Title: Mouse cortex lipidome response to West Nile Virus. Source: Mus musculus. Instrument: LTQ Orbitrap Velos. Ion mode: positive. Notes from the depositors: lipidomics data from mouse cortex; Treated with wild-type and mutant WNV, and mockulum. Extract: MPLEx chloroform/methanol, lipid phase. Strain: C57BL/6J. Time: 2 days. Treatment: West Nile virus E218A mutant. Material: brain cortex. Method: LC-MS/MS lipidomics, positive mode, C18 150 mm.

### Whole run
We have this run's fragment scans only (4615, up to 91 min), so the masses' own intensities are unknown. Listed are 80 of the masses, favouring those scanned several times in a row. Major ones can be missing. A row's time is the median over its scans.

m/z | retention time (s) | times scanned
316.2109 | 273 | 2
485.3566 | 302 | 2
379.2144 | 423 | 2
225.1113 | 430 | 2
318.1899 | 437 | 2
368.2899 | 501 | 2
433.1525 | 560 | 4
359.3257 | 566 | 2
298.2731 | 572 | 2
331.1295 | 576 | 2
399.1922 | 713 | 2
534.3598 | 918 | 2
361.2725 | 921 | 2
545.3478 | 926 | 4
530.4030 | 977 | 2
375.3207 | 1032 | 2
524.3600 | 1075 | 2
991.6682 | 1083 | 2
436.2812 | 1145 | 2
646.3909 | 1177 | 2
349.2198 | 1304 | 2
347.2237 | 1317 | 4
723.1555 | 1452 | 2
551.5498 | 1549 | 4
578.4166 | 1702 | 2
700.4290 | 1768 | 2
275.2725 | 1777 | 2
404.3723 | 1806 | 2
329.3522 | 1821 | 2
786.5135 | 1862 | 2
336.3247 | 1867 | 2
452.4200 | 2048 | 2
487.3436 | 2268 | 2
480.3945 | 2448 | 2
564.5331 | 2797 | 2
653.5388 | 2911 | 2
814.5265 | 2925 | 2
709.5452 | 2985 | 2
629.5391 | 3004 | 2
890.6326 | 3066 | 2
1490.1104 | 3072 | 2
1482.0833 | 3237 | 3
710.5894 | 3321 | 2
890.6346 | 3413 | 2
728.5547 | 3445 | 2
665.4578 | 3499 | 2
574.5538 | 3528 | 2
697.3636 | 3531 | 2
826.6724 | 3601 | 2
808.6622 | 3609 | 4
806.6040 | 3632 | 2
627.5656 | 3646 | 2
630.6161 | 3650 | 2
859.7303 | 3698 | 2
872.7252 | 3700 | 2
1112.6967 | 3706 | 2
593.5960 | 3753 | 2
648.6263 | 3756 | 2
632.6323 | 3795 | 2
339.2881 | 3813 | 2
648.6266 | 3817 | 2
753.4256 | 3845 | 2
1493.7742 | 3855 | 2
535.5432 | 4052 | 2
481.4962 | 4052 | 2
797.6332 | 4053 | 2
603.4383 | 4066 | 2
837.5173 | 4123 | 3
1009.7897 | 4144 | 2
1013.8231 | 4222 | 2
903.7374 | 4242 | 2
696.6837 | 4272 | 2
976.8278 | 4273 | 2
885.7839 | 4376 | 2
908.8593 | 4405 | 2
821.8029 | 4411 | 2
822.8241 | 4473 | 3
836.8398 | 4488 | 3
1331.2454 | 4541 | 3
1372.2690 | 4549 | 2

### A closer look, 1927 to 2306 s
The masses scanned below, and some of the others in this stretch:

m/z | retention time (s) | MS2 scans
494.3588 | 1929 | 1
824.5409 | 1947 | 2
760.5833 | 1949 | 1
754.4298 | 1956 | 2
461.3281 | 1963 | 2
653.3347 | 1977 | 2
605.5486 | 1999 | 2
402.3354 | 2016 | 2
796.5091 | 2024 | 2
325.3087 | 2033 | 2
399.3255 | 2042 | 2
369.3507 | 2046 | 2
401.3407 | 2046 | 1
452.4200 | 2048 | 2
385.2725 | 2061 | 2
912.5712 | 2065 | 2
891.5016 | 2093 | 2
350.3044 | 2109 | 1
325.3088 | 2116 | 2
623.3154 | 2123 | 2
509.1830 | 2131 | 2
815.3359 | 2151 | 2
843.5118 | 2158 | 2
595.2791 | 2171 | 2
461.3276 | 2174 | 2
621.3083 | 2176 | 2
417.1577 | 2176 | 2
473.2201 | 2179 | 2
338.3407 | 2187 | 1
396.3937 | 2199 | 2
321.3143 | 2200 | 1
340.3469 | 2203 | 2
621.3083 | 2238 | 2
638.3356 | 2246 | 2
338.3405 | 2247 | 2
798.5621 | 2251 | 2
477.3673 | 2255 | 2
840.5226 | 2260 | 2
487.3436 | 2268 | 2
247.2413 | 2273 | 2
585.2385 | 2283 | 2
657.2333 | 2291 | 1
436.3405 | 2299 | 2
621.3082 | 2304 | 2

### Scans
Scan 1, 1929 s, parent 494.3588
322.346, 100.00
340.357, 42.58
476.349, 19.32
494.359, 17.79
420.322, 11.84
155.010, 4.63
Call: [M+H]+ of LPE O-20:1, C25H52NO6P.
Peaks: 155.010 C3H8O5P+; 322.346 C22H44N+; 340.357 C22H46NO+; 420.322 C22H47NO4P+ (loss of C3H6O2); 476.349 C25H51NO5P+ (loss of H2O); 494.359 precursor

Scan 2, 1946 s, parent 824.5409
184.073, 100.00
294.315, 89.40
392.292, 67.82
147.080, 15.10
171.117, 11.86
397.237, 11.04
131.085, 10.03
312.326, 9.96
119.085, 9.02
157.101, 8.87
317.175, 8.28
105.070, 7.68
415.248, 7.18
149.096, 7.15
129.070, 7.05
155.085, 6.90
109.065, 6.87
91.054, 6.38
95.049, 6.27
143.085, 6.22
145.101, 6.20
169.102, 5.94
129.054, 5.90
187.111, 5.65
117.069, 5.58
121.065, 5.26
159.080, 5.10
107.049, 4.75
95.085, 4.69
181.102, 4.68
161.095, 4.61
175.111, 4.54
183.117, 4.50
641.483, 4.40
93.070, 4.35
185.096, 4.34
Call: Ion formula C45H79NO10P+; adduct and structure open. Likely class: Glycerophospholipids.
Peaks: 91.054 C7H7+; 93.070 C7H9+; 95.049 C6H7O+; 95.085 C7H11+; 105.070 C8H9+; 107.049 C7H7O+; 109.065 C7H9O+; 117.069 C9H9+; 119.085 C9H11+; 121.065 C8H9O+; 129.054 C6H9O3+; 129.070 C10H9+; 131.085 C10H11+; 143.085 C11H11+; 145.101 C11H13+; 147.080 C10H11O+; 149.096 C10H13O+; 155.085 C12H11+; 157.101 C12H13+; 159.080 C11H11O+; 161.095 C11H13O+; 169.102 C13H13+; 171.117 C13H15+; 175.111 C12H15O+; 181.102 C14H13+; 183.117 C14H15+; 184.073 C5H15NO4P+; 185.096 C13H13O+; 187.111 C13H15O+; 294.315 C20H40N+; 312.326 C20H42NO+; 317.175 C19H25O4+; 392.292 C20H43NO4P+; 397.237 C25H33O4+; 415.248 C25H35O5+

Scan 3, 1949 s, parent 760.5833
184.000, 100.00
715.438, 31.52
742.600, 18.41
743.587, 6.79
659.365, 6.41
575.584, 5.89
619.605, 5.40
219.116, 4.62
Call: Ion formula C42H83NO8P+; adduct and structure open. Likely class: Glycerophospholipids.
Peaks: 184.000 C3H7NO6P+; 219.116 C17H15+

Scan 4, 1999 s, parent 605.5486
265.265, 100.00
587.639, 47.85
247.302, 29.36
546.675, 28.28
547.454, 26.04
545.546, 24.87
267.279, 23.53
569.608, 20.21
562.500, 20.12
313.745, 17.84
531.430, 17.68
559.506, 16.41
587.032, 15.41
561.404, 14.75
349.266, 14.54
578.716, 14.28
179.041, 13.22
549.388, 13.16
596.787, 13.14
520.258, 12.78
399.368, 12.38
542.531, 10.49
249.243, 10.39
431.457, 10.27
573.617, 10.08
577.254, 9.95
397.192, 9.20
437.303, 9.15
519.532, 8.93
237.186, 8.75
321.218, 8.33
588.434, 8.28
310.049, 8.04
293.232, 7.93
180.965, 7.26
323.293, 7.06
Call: Ion formula C39H73O4+; adduct and structure open. A better scan would help confirm this.

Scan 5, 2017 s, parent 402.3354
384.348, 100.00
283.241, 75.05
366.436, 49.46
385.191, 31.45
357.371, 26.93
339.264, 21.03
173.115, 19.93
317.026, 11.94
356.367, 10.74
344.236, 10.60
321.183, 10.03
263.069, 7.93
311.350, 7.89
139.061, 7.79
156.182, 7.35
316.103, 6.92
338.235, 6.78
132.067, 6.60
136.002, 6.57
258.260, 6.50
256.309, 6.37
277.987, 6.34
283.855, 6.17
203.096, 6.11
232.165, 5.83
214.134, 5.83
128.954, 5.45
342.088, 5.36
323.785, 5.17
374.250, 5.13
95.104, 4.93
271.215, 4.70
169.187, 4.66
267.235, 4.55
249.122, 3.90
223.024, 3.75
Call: Ion formula probably C26H44NO2+. Much of the strong signal is not assigned to this ion.

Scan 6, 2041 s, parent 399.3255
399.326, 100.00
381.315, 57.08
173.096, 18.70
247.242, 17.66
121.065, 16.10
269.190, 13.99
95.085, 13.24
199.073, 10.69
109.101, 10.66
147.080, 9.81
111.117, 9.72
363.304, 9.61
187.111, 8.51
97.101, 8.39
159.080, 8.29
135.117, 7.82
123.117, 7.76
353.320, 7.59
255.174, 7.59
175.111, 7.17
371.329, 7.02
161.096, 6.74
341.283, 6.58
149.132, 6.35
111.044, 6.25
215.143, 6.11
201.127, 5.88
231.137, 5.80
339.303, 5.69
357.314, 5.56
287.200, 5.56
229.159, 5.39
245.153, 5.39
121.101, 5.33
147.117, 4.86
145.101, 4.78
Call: Ion formula probably C27H43O2+. Likely class: Steroids and steroid derivatives.
Peaks: 95.085 C7H11+; 97.101 C7H13+; 109.101 C8H13+; 111.044 C6H7O2+; 111.117 C8H15+; 121.065 C8H9O+; 121.101 C9H13+; 123.117 C9H15+; 135.117 C10H15+; 145.101 C11H13+; 147.080 C10H11O+; 147.117 C11H15+; 149.132 C11H17+; 159.080 C11H11O+; 161.096 C11H13O+; 173.096 C12H13O+; 175.111 C12H15O+; 187.111 C13H15O+; 201.127 C14H17O+; 215.143 C15H19O+; 229.159 C16H21O+; 231.137 C15H19O2+; 245.153 C16H21O2+; 247.242 C18H31+; 255.174 C18H23O+; 269.190 C19H25O+; 287.200 C19H27O2+; 339.303 C25H39+ (loss of C2H4O2); 341.283 C24H37O+ (loss of C3H6O); 353.320 C26H41+ (loss of CH2O2); 357.314 C25H41O+ (loss of C2H2O); 363.304 C27H39+ (loss of 2 H2O); 371.329 C26H43O+ (loss of CO); 381.315 C27H41O+ (loss of H2O); 399.326 precursor

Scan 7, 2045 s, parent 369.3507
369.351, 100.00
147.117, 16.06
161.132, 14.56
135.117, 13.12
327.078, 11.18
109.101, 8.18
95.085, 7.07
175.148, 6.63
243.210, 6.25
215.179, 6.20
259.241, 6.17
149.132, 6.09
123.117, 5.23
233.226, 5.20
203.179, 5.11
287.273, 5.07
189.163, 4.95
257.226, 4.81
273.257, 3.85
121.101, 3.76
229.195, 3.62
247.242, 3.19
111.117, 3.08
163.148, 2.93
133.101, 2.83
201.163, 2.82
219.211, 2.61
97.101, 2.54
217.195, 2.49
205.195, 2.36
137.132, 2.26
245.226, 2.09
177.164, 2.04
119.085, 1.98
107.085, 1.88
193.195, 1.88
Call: Ion formula C27H45+; adduct and structure open.
Peaks: 95.085 C7H11+; 97.101 C7H13+; 107.085 C8H11+; 109.101 C8H13+; 111.117 C8H15+; 119.085 C9H11+; 121.101 C9H13+; 123.117 C9H15+; 133.101 C10H13+; 135.117 C10H15+; 137.132 C10H17+; 147.117 C11H15+; 149.132 C11H17+; 161.132 C12H17+; 163.148 C12H19+; 175.148 C13H19+; 177.164 C13H21+; 189.163 C14H21+; 193.195 C14H25+; 201.163 C15H21+; 203.179 C15H23+; 205.195 C15H25+; 215.179 C16H23+; 217.195 C16H25+; 219.211 C16H27+; 229.195 C17H25+; 233.226 C17H29+; 243.210 C18H27+; 245.226 C18H29+; 247.242 C18H31+; 257.226 C19H29+; 259.241 C19H31+; 273.257 C20H33+ (loss of C7H12); 287.273 C21H35+ (loss of C6H10); 369.351 precursor

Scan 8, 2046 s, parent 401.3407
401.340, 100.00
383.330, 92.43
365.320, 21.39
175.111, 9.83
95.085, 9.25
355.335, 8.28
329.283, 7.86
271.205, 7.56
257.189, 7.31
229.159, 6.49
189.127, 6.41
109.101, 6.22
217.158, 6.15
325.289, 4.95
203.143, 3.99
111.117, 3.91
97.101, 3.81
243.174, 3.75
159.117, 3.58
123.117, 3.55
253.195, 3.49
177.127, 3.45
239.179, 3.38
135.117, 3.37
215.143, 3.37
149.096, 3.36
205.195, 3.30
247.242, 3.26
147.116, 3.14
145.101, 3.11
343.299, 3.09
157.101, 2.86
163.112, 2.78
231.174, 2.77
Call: Ion formula C27H45O2+; adduct and structure open. Likely class: Steroids and steroid derivatives.
Peaks: 95.085 C7H11+; 97.101 C7H13+; 109.101 C8H13+; 111.117 C8H15+; 175.111 C12H15O+; 189.127 C13H17O+; 203.143 C14H19O+; 217.158 C15H21O+; 229.159 C16H21O+; 243.174 C17H23O+; 257.189 C18H25O+; 271.205 C19H27O+; 325.289 C24H37+ (loss of C3H8O2); 329.283 C23H37O+ (loss of C4H8O); 355.335 C26H43+ (loss of CH2O2); 365.320 C27H41+ (loss of 2 H2O); 383.330 C27H43O+ (loss of H2O); 401.340 precursor

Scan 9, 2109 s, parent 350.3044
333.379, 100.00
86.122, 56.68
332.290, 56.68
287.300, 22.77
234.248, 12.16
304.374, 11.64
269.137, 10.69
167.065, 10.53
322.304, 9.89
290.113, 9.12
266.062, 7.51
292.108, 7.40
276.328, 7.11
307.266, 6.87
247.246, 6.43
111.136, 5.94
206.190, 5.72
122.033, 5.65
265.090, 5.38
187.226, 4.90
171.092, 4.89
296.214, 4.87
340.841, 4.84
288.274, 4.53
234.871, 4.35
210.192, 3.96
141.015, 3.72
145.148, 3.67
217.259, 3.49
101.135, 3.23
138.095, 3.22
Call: Ion formula probably C22H40NO2+.

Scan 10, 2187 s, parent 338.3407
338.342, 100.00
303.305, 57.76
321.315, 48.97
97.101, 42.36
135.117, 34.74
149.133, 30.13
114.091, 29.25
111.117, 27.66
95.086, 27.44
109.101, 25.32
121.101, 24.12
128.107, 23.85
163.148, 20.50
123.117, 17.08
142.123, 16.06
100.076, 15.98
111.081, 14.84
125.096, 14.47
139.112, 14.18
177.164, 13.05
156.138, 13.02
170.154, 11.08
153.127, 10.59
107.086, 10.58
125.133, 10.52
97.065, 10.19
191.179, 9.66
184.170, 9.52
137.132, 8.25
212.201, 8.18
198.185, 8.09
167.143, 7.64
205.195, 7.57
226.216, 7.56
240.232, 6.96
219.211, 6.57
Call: Likely formula C22H43NO ([M+H]+, ion C22H44NO+). Likely class: Fatty Acyls.
Peaks: 95.086 C7H11+; 97.065 C6H9O+; 97.101 C7H13+; 100.076 C5H10NO+; 107.086 C8H11+; 109.101 C8H13+; 111.081 C7H11O+; 111.117 C8H15+; 114.091 C6H12NO+; 121.101 C9H13+; 123.117 C9H15+; 125.096 C8H13O+; 125.133 C9H17+; 128.107 C7H14NO+; 135.117 C10H15+; 137.132 C10H17+; 139.112 C9H15O+; 142.123 C8H16NO+; 149.133 C11H17+; 153.127 C10H17O+; 156.138 C9H18NO+; 163.148 C12H19+; 167.143 C11H19O+; 170.154 C10H20NO+; 177.164 C13H21+; 184.170 C11H22NO+; 198.185 C12H24NO+; 212.201 C13H26NO+; 226.216 C14H28NO+; 240.232 C15H30NO+ (loss of C7H14); 303.305 C22H39+ (loss of H2O + NH3); 321.315 C22H41O+ (loss of NH3); 338.342 precursor

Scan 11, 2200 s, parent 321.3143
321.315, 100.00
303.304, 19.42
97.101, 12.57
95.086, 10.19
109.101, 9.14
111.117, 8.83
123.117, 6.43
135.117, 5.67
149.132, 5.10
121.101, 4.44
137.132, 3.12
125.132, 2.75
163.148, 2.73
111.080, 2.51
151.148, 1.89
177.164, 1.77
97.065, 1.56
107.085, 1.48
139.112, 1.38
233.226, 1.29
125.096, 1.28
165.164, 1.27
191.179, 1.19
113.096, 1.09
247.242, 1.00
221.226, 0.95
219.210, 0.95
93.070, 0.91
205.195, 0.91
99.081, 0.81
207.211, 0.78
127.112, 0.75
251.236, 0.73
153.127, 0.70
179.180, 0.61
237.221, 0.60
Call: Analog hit: Lactobacillic acid | CCCCCCC1CC1CCCCCCCCCC(=O)O | [M+H-H2O]+ | delta +42.0470 | +C3H6. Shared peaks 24, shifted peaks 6. Ion formula C22H41O+.
Peaks: 93.070 C7H9+; 95.086 C7H11+; 97.065 C6H9O+; 97.101 C7H13+; 99.081 C6H11O+; 107.085 C8H11+; 109.101 C8H13+; 111.080 C7H11O+; 111.117 C8H15+; 113.096 C7H13O+; 121.101 C9H13+; 123.117 C9H15+; 125.096 C8H13O+; 125.132 C9H17+; 135.117 C10H15+; 137.132 C10H17+; 139.112 C9H15O+; 149.132 C11H17+; 151.148 C11H19+; 153.127 C10H17O+; 163.148 C12H19+; 165.164 C12H21+; 177.164 C13H21+; 179.180 C13H23+; 191.179 C14H23+; 205.195 C15H25+; 207.211 C15H27+; 219.210 C16H27+; 221.226 C16H29+; 233.226 C17H29+ (loss of C5H12O); 237.221 C16H29O+ (loss of C6H12); 247.242 C18H31+ (loss of C4H10O); 251.236 C17H31O+ (loss of C5H10); 303.304 C22H39+ (loss of H2O); 321.315 precursor

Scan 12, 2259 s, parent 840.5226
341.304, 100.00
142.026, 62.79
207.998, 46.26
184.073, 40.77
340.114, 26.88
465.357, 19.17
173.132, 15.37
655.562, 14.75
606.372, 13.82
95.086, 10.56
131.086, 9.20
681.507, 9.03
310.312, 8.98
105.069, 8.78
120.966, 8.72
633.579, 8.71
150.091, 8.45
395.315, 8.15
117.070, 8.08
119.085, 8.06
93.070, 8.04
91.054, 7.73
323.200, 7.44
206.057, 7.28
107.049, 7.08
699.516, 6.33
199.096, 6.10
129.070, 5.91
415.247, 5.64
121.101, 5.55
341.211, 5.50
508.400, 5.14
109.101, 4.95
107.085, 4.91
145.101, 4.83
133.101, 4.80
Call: Low-mass fragments fit 173.132 C13H17+, 131.086 C10H11+, 129.070 C10H9+, 121.101 C9H13+, 119.085 C9H11+, 117.070 C9H9+, 107.049 C7H7O+, 105.069 C8H9+, 95.086 C7H11+, 93.070 C7H9+, 91.054 C7H7+. No confident formula. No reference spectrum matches.

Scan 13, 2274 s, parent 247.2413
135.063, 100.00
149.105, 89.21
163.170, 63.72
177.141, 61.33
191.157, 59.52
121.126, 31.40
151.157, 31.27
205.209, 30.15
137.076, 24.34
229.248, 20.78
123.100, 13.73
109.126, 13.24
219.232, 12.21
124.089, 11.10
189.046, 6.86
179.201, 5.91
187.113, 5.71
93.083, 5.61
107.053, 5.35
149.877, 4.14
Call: Ion formula C18H31+; adduct and structure open. A better scan would help confirm this. Much of the strong signal is not assigned to this ion.

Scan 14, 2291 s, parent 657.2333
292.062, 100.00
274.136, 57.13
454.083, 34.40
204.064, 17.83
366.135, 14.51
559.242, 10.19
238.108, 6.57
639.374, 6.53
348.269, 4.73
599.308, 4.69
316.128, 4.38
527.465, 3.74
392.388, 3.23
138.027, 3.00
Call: Likely formula C25H42N2O19 ([M+H-H2O]+, ion C25H41N2O18+). A better scan would help confirm this.
Peaks: 238.108 C12H16NO4+; 454.083 C15H20NO15+
Candidates for C25H42N2O19 [M+H-H2O]+, with the chance of each: Adgggg, CC(=O)NC1C(O)CC(OC2C(O)C(CO)OC(OC3C(O)C(CO)OC(O)C3NC(C)=O)C2O)(C(=O)O)OC1C(O)C(O)CO 26%; CC(=O)NC1C(O)CC(OC2C(O)C(CO)OC(OC3C(O)C(O)OC(CO)C3O)C2NC(C)=O)(C(=O)O)OC1C(O)C(O)CO 6%; CC(=O)NC1C(O)CC(OC2C(O)C(CO)OC(OC3C(CO)OC(O)C(O)C3O)C2NC(C)=O)(C(=O)O)OC1C(O)C(O)CO 5%; 3-Sialyl-N-acetyllactosamine, CC(=O)NC1OC(CO)C(OC2OC(CO)C(O)C(OC3(C(=O)O)CC(O)C(NC(C)=O)C(C(O)C(O)CO)O3)C2O)C(O)C1O 4%; beta-Galp-(1->3)-[beta-Neup5Ac-(2->6)]-GalpNAc, CC(=O)NC1C(O)CC(OCC2OC(O)C(NC(C)=O)C(OC3OC(CO)C(O)C(O)C3O)C2O)(C(=O)O)OC1C(O)C(O)CO 4%; not listed 55%

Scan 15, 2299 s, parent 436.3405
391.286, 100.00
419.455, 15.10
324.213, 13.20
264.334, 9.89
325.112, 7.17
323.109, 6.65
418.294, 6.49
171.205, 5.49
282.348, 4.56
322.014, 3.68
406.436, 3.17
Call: Ion formula probably C26H46NO4+. A better scan would help confirm this.
Peaks: 391.286 C24H39O4+ (loss of C2H7N)

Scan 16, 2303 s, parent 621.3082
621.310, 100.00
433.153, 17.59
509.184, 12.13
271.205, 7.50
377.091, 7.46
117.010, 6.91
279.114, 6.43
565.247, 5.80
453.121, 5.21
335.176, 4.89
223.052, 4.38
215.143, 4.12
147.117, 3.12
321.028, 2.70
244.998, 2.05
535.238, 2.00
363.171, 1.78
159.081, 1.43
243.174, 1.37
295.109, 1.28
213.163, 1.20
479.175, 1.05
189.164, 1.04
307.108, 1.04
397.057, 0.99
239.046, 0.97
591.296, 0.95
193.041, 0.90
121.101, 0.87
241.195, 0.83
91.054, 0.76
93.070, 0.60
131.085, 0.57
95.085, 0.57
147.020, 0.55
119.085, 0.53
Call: Likely formula C33H50O7P2 ([M+H]+, ion C33H51O7P2+). Likely class: Benzene and substituted derivatives.
Peaks: 91.054 C7H7+; 121.101 C9H13+; 147.117 C11H15+; 159.081 C11H11O+; 189.164 C14H21+; 213.163 C16H21+; 215.143 C15H19O+; 223.052 C11H12O3P+; 239.046 C11H12O4P+; 241.195 C18H25+; 243.174 C17H23O+; 244.998 C5H11O7P2+; 271.205 C19H27O+; 279.114 C15H20O3P+; 295.109 C15H20O4P+; 307.108 C16H20O4P+; 321.028 C11H15O7P2+; 335.176 C19H28O3P+; 377.091 C15H23O7P2+; 433.153 C19H31O7P2+; 453.121 C21H27O7P2+; 479.175 C24H33O6P2+; 509.184 C25H35O7P2+; 535.238 C28H41O6P2+ (loss of C5H10O); 565.247 C29H43O7P2+ (loss of C4H8); 621.310 precursor

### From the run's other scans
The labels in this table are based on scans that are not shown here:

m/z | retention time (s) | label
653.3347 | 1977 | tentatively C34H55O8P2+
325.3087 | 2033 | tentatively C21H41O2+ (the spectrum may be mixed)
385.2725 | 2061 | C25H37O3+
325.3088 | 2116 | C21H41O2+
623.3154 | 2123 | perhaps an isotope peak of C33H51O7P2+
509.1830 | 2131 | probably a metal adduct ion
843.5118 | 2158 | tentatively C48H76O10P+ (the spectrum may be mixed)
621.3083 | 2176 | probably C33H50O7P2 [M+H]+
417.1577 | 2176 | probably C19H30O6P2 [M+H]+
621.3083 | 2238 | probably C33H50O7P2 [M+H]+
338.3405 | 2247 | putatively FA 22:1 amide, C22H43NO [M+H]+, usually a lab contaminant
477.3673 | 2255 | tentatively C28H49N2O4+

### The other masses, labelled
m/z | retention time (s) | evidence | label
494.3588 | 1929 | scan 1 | LPE O-20:1, C25H52NO6P [M+H]+
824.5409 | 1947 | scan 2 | C45H79NO10P+
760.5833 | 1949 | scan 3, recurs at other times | C42H83NO8P+ (perhaps background, or a peak's tail)
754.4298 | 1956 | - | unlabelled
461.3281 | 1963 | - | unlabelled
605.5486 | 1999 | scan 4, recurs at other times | probably C39H73O4+ (perhaps background, or a peak's tail)
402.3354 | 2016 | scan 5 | tentatively C26H44NO2+ (the spectrum may be mixed)
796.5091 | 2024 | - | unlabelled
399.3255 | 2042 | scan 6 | tentatively C27H43O2+
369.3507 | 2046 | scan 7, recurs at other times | C27H45+ (perhaps background, or a peak's tail)
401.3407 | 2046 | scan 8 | C27H45O2+
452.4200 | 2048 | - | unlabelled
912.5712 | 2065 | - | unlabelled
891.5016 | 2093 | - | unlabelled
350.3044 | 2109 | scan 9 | tentatively C22H40NO2+
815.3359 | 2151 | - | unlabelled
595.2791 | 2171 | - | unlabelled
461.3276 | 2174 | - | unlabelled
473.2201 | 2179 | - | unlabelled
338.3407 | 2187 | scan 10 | probably C22H43NO [M+H]+
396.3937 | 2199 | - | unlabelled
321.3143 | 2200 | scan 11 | C22H41O+
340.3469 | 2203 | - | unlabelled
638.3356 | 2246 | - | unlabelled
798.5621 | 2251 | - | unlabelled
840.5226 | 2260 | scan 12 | unlabelled
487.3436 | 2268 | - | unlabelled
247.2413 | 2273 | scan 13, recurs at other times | probably C18H31+ (the spectrum may be mixed) (perhaps background, or a peak's tail)
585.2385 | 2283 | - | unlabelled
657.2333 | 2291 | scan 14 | probably C25H42N2O19 [M+H-H2O]+
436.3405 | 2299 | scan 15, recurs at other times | tentatively C26H46NO4+ (perhaps background, or a peak's tail)
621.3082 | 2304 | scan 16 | probably C33H50O7P2 [M+H]+